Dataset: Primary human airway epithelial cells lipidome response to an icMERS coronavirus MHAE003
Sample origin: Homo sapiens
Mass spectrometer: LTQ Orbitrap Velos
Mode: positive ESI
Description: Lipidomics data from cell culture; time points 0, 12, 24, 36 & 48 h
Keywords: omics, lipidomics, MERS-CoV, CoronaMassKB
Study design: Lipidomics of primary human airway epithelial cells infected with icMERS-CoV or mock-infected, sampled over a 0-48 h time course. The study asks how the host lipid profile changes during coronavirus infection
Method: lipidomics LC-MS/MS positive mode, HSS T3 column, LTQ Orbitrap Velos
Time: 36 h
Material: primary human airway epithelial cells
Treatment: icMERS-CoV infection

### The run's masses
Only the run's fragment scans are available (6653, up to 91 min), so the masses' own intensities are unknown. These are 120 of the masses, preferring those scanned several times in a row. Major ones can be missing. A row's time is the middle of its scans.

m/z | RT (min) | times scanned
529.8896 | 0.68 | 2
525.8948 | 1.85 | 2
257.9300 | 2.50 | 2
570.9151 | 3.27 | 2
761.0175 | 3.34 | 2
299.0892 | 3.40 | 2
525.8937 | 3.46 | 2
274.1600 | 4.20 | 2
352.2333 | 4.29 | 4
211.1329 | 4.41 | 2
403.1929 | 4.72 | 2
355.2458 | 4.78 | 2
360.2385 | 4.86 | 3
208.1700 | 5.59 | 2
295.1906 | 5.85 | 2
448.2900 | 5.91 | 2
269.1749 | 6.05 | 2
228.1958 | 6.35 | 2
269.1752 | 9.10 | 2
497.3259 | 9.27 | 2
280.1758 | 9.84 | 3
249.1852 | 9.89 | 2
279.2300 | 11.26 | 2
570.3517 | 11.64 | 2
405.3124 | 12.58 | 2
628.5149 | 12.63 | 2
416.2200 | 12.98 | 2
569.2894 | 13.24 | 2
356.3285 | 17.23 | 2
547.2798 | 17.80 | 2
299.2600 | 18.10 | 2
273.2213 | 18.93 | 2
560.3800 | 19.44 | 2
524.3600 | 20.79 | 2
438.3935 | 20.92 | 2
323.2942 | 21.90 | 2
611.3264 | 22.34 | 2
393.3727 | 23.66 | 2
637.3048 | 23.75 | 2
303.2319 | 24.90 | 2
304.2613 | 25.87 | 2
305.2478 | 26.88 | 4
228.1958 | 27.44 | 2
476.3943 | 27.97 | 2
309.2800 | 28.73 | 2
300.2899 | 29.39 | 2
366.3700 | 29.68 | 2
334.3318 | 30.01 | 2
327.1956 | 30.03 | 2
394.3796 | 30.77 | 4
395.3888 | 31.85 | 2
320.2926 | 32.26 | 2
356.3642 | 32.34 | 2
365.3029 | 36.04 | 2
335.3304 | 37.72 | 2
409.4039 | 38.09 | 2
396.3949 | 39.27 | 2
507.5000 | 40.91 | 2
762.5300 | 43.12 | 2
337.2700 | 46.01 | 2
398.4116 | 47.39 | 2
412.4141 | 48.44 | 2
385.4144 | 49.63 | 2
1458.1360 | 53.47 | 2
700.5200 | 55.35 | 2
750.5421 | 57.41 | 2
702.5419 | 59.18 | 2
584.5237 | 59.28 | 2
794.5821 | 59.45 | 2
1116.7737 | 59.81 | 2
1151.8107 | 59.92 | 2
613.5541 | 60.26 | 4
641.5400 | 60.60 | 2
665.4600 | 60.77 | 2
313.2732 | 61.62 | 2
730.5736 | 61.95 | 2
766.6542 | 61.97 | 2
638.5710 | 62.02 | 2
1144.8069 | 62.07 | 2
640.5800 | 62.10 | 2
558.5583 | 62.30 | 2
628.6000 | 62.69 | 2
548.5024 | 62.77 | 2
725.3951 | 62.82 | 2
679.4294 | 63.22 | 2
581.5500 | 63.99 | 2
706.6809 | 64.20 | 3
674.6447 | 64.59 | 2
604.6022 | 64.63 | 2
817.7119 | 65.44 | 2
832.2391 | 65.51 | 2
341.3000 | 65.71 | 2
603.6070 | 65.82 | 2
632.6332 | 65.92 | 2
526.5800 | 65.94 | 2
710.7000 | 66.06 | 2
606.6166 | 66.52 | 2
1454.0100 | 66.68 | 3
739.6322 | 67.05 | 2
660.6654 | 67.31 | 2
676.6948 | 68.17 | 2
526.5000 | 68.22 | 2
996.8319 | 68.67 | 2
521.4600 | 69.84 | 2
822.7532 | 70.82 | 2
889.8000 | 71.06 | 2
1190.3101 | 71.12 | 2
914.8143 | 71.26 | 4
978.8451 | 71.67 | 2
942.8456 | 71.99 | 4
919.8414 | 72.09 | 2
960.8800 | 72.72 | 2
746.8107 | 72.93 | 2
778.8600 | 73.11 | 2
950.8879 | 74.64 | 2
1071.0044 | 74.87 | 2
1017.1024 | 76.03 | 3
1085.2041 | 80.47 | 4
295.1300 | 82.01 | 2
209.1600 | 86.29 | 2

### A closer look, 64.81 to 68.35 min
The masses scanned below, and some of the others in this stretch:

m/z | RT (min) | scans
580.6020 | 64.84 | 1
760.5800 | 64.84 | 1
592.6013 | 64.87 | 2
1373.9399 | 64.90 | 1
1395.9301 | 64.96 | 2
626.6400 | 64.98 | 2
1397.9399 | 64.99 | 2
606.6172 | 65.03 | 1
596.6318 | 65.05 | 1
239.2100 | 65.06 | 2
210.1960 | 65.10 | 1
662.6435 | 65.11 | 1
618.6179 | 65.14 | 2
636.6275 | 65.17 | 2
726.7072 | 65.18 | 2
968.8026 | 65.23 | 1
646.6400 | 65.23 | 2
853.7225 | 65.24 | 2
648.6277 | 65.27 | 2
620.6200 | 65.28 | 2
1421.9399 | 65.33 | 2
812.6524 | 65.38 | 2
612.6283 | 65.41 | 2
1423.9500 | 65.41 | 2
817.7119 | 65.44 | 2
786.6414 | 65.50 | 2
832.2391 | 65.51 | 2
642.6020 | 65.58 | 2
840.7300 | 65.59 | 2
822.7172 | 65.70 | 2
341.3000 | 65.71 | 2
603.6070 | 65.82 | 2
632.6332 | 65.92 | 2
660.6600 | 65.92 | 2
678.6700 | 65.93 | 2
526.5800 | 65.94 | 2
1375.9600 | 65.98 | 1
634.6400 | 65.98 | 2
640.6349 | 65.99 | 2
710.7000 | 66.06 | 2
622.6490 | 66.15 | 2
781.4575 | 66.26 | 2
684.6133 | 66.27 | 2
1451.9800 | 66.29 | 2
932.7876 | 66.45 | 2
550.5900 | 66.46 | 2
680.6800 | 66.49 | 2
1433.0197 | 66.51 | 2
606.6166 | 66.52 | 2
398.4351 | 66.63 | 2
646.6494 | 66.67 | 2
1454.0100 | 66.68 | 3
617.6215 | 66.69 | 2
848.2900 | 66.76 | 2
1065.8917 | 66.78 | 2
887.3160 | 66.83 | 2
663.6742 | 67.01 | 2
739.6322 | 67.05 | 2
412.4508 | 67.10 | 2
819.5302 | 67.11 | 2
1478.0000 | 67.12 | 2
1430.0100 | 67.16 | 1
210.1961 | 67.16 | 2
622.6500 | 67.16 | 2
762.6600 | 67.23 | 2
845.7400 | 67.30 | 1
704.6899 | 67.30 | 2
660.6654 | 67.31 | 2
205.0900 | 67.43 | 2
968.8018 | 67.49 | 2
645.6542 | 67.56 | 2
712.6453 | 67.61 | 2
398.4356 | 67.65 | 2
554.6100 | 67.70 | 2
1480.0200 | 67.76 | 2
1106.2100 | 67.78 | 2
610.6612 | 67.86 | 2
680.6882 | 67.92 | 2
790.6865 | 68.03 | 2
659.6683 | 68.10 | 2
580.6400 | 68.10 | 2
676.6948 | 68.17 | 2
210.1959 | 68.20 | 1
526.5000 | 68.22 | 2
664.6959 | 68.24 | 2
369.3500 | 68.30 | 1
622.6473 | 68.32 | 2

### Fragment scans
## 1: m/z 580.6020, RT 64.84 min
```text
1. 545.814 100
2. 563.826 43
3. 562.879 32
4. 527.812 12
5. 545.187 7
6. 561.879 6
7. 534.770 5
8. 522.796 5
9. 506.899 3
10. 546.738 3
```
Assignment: Tentative composition C38H78NO2+. A better scan would help confirm this.

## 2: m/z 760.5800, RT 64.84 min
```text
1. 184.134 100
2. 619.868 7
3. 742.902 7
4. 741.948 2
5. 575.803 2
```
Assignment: Probably PC 34:1, C42H82NO8P, as [M+H]+. A better scan would help confirm this. (p = 0.74).
Annotated peaks: 184.134: C10H18NO2+

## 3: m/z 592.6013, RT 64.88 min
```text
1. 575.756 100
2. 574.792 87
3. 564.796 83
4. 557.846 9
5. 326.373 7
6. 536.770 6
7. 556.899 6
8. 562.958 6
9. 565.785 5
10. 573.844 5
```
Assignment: Composition C39H78NO2+; not identified further. A better scan would help confirm this.

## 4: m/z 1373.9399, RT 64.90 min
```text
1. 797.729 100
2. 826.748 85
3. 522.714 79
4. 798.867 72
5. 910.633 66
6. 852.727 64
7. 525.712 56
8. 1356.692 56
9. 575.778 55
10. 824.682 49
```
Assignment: Tentative composition C75H139O17P2+. This ion alone may not settle the call. Much of the strong signal is not assigned to this ion.

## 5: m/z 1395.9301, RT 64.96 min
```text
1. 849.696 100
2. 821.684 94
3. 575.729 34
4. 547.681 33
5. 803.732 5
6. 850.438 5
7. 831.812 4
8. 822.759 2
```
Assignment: Tentative composition C75H138NaO17P2+. A better scan would help confirm this. Much of the strong signal is not assigned to this ion.

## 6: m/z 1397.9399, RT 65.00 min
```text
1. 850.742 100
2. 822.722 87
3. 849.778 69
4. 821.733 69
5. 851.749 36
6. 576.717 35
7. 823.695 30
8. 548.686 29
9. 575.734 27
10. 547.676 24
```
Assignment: Tentative composition C75H138NaO17P2+. What was isolated is the M+2 isotope of that ion.

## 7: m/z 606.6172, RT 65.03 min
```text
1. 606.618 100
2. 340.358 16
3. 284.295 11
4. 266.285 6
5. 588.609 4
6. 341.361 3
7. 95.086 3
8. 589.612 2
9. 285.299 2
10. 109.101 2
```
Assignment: A weak lead: Cer 40:0;O2, C40H81NO3, [M+H-H2O]+. (p = 0.61).
Annotated peaks: 606.618: precursor | 588.609: C40H78NO+ (H2O lost) | 340.358: C22H46NO+ | 284.295: C18H38NO+ | 266.285: C18H36N+ | 109.101: C8H13+ | 95.086: C7H11+

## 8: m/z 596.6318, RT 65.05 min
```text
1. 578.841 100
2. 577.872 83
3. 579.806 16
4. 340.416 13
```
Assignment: Reads as inorganic or metal-containing ion. (p = 0.80)

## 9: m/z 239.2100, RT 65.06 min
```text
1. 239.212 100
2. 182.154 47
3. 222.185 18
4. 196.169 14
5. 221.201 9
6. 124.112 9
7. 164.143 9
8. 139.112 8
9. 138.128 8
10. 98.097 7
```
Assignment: Composition C14H27N2O+; not identified further. (p = 0.95).
Annotated peaks: 239.212: precursor | 222.185: C14H24NO+ (NH3 lost) | 221.201: C14H25N2+ (H2O lost) | 196.169: C12H22NO+ (C2H5N lost) | 182.154: C11H20NO+ (C3H7N lost) | 164.143: C11H18N+ (C3H9NO lost) | 139.112: C9H15O+ (C5H12N2 lost) | 138.128: C9H16N+ (C5H11NO lost) | 124.112: C8H14N+ (C6H13NO lost) | 98.097: C6H12N+ (C8H15NO lost)

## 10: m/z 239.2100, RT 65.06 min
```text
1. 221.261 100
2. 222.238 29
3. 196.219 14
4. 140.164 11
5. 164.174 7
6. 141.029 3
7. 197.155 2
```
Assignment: Composition C14H27N2O+; not identified further. A better scan would help confirm this. Much of the strong signal is not assigned to this ion.

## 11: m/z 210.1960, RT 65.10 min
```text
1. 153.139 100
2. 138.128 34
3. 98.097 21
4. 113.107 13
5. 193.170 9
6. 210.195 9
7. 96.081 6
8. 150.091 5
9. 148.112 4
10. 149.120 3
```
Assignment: Ion C12H24N3+, likely [M+H]+ of C12H23N3; structure open. (p = 0.85).
Annotated peaks: 210.195: precursor | 193.170: C12H21N2+ (NH3 lost) | 153.139: C9H17N2+ (C3H7N lost) | 138.128: C9H16N+ (C3H8N2 lost) | 113.107: C6H13N2+ (C6H11N lost) | 98.097: C6H12N+ (C6H12N2 lost) | 96.081: C6H10N+ (C6H14N2 lost)

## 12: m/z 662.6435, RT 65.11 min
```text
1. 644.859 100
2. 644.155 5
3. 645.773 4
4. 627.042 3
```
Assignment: Composition C43H84NO3+; not identified further. A better scan would help confirm this. Much of the strong signal is not assigned to this ion.

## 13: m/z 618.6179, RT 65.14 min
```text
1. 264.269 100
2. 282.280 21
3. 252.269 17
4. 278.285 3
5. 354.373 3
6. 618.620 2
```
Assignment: ceramide; Cer 18:1;O2/23:0; C41H81NO3; [M+H-H2O]+. Double-bond positions are not determined.
Annotated peaks: 618.620: precursor | 282.280: C18H36NO+ | 264.269: C18H34N+ | 252.269: C17H34N+

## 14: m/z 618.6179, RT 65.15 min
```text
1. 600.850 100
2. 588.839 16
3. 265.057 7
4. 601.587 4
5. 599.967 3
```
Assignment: Composition C41H80NO2+; not identified further. A better scan would help confirm this. Much of the strong signal is not assigned to this ion.

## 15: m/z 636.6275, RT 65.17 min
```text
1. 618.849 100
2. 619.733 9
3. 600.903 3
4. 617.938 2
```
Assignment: Comes out with scan 13, and together they fit one molecule, C41H81NO3, as [M+H-H2O]+ there and [M+H]+ here. So this ion is probably C41H82NO3+.

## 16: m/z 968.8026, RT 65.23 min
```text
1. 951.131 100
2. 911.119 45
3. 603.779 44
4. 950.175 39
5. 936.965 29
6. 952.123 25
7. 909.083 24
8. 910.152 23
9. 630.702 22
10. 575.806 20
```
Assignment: Tentative composition C57H111NO8P+. A better scan would help confirm this. Much of the strong signal is not assigned to this ion.

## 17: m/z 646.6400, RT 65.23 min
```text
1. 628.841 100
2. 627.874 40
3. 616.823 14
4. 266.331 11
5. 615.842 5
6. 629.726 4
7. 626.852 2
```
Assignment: Reads as inorganic or metal-containing ion. A better scan would help confirm this. (p = 0.78)

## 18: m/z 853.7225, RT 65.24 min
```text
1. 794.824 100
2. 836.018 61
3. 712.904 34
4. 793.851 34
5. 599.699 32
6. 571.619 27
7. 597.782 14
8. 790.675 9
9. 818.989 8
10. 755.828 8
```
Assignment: Tentative composition C50H97N2O8+. This ion alone may not settle the call. Much of the strong signal is not assigned to this ion.

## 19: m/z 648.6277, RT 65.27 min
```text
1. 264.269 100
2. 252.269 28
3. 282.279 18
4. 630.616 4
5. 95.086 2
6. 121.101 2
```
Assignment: Cer 18:1;O2/24:1, C42H81NO3, [M+H]+; ceramide by its class-specific fragments. Double-bond positions are not determined.
Annotated peaks: 282.279: C18H36NO+ | 264.269: C18H34N+ | 252.269: C17H34N+

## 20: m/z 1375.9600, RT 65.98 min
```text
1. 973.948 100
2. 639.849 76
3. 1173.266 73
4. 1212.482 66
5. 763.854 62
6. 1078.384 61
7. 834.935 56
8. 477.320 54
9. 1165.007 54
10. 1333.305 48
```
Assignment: Tentative composition C73H142NaO17P2+. Much of the strong signal is not assigned to this ion.

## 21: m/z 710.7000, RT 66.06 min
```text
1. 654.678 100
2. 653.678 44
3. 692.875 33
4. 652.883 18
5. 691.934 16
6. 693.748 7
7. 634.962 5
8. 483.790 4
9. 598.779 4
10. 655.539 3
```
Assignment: Tentative composition C45H92NO4+. (p = 0.60).
Annotated peaks: 654.678: C42H88NO3+ (C3H4O lost) | 653.678: C43H89O3+ (C2H3NO lost)

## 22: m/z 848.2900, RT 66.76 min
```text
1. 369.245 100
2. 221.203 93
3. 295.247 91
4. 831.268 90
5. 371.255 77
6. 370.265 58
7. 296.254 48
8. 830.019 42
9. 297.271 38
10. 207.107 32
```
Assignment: Reads as siloxane background ion. A better scan would help confirm this. (p = 0.93)

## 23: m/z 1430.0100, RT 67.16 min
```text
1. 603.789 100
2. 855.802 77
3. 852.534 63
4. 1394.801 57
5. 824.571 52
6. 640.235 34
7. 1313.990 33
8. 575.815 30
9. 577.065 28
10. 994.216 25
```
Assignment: Tentative composition C79H147O17P2+. This ion alone may not settle the call. Much of the strong signal is not assigned to this ion.

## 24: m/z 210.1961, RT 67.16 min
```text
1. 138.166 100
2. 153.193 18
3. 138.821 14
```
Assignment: Composition C12H24N3+; not identified further. A better scan would help confirm this. Much of the strong signal is not assigned to this ion.

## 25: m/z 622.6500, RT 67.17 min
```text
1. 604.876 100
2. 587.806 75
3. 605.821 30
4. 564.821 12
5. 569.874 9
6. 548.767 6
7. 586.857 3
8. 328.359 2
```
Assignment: Tentative composition C41H84NO2+. A better scan would help confirm this. Much of the strong signal is not assigned to this ion.

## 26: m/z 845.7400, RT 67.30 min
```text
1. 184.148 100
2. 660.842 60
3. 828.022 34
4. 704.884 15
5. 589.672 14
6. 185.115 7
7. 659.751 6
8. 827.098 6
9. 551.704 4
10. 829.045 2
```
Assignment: Tentative composition C49H100N2O6P+. What was isolated is the M+2 isotope of that ion.

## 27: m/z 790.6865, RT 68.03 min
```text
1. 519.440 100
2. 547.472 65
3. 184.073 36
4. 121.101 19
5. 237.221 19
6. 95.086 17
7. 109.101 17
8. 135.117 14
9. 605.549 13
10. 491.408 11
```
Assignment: triacylglycerol; TG 46:3; C49H88O6; [M+NH4]+.
Annotated peaks: 605.549: C39H73O4+ (C10H19NO2 lost) | 547.472: C35H63O4+ | 519.440: C33H59O4+ | 491.408: C31H55O4+ | 237.221: C16H29O+ | 135.117: C10H15+ | 121.101: C9H13+ | 109.101: C8H13+ | 95.086: C7H11+

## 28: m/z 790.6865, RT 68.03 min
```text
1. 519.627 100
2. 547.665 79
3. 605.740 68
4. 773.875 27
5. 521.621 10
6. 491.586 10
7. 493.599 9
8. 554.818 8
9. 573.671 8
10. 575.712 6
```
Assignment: Tentative composition C49H92NO6+. A better scan would help confirm this.

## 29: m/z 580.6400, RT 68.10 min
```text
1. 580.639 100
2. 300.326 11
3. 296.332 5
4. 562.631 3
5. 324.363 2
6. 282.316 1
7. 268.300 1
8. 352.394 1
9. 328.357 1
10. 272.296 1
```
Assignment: Ion C39H82NO+, likely [M+H]+ of C39H81NO; structure open. (p = 0.74). Likely class: Organonitrogen compounds.
Annotated peaks: 580.639: precursor | 562.631: C39H80N+ (H2O lost) | 352.394: C24H50N+ | 328.357: C21H46NO+ | 324.363: C22H46N+ | 300.326: C19H42NO+ | 296.332: C20H42N+ | 282.316: C19H40N+ | 272.296: C17H38NO+ | 268.300: C18H38N+

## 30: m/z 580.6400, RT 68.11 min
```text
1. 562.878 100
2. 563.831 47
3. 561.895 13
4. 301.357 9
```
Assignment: Reads as inorganic or metal-containing ion. (p = 0.80)

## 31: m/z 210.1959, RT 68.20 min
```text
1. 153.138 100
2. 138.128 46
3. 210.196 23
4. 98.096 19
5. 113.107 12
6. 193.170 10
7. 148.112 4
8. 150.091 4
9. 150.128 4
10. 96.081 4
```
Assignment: Ion C12H24N3+, likely [M+H]+ of C12H23N3; structure open. (p = 0.85).
Annotated peaks: 210.196: precursor | 193.170: C12H21N2+ (NH3 lost) | 153.138: C9H17N2+ (C3H7N lost) | 150.128: C10H16N+ (C2H8N2 lost) | 138.128: C9H16N+ (C3H8N2 lost) | 113.107: C6H13N2+ (C6H11N lost) | 98.096: C6H12N+ (C6H12N2 lost)

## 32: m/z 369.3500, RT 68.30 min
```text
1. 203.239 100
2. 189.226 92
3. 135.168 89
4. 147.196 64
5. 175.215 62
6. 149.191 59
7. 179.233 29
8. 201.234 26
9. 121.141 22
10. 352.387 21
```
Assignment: Composition C27H45+; not identified further. A better scan would help confirm this. Much of the strong signal is not assigned to this ion.

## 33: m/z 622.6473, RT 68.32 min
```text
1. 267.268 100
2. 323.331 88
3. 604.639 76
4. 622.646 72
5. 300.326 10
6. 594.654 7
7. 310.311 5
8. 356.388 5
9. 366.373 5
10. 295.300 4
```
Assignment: Tentative composition C41H84NO2+. (p = 0.86).
Annotated peaks: 622.646: precursor | 604.639: C41H82NO+ (H2O lost) | 594.654: C40H84NO+ (CO lost) | 366.373: C24H48NO+ | 356.388: C23H50NO+ | 323.331: C22H43O+ | 310.311: C20H40NO+ | 300.326: C19H42NO+ | 295.300: C20H39O+ | 267.268: C18H35O+

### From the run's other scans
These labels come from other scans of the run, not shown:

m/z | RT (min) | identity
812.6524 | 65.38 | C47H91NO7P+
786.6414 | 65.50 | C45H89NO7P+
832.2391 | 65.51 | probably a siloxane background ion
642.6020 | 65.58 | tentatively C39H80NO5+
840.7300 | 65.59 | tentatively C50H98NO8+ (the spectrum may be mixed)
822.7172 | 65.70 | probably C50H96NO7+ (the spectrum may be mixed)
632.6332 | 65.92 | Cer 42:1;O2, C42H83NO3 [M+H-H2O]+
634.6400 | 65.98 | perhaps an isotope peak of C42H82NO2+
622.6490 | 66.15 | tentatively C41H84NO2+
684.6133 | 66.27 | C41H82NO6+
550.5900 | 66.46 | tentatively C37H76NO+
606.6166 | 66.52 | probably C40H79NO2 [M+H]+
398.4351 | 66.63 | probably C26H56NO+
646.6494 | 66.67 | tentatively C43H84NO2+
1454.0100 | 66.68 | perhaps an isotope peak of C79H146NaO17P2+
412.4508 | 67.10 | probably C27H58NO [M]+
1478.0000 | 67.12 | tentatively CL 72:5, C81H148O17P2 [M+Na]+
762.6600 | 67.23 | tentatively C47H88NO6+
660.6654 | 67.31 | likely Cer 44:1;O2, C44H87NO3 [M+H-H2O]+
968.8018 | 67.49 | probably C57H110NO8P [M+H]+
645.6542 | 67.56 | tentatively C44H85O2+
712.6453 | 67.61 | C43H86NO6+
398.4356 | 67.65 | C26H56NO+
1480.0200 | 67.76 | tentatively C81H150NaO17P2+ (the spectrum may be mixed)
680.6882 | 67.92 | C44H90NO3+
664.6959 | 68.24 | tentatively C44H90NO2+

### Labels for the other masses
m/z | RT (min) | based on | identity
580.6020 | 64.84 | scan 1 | tentatively C38H78NO2+
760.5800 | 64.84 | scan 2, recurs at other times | likely PC 34:1, C42H82NO8P [M+H]+ (perhaps background, or a peak's tail)
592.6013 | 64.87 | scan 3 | probably C39H78NO2+
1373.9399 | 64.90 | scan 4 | tentatively C75H139O17P2+ (the spectrum may be mixed)
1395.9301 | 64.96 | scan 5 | tentatively C75H138NaO17P2+ (the spectrum may be mixed)
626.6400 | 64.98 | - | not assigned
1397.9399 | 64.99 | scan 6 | perhaps an isotope peak of C75H138NaO17P2+
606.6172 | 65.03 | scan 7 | tentatively Cer 40:0;O2, C40H81NO3 [M+H-H2O]+
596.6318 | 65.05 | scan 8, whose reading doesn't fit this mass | not assigned
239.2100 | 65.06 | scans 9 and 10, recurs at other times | C14H27N2O+ (perhaps background, or a peak's tail)
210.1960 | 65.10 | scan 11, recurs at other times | probably C12H23N3 [M+H]+ (perhaps background, or a peak's tail)
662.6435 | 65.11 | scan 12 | probably C43H84NO3+ (the spectrum may be mixed)
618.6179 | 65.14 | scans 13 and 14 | Cer 18:1;O2/23:0, C41H81NO3 [M+H-H2O]+
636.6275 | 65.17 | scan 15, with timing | probably [M+H]+ of the molecule that gives 618.6179 (Cer 18:1;O2/23:0)
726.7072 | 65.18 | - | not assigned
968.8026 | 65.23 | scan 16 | tentatively C57H111NO8P+ (the spectrum may be mixed)
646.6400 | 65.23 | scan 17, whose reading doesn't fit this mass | not assigned
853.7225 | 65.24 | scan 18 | tentatively C50H97N2O8+ (the spectrum may be mixed)
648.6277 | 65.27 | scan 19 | Cer 18:1;O2/24:1, C42H81NO3 [M+H]+
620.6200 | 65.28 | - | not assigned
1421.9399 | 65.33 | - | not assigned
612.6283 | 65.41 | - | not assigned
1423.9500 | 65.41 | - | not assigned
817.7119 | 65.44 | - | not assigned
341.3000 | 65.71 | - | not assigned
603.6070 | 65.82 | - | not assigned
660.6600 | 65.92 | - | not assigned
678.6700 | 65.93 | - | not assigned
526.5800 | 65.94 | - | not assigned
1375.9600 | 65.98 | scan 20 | tentatively C73H142NaO17P2+ (the spectrum may be mixed)
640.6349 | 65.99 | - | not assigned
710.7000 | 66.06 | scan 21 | tentatively C45H92NO4+
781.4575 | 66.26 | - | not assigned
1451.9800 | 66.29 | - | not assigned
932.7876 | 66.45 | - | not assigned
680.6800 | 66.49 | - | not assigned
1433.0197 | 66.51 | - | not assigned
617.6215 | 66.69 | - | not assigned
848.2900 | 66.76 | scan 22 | probably a siloxane background ion
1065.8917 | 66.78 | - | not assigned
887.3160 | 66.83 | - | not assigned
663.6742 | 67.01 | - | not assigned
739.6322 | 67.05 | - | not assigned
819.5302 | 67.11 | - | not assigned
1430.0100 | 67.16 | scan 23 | tentatively C79H147O17P2+ (the spectrum may be mixed)
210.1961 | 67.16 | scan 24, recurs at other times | probably C12H24N3+ (the spectrum may be mixed) (perhaps background, or a peak's tail)
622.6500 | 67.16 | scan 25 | tentatively C41H84NO2+ (the spectrum may be mixed)
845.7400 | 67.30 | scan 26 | perhaps an isotope peak of C49H100N2O6P+
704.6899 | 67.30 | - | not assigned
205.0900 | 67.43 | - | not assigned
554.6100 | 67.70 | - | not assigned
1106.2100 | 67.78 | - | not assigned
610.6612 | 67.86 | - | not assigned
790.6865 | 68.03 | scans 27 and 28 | TG 46:3, C49H88O6 [M+NH4]+
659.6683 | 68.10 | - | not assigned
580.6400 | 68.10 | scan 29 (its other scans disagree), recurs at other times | probably C39H81NO [M+H]+ (perhaps background, or a peak's tail)
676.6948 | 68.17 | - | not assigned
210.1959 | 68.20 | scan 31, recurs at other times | probably C12H23N3 [M+H]+ (perhaps background, or a peak's tail)
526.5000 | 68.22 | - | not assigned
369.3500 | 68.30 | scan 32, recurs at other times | probably C27H45+ (the spectrum may be mixed) (perhaps background, or a peak's tail)
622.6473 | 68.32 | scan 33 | tentatively C41H84NO2+

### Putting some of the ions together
- At 65.14 min, 2 masses probably come from one molecule, Cer 18:1;O2/23:0 (C41H81NO3): 618.6179 [M+H-H2O]+ and 636.6275 [M+H]+.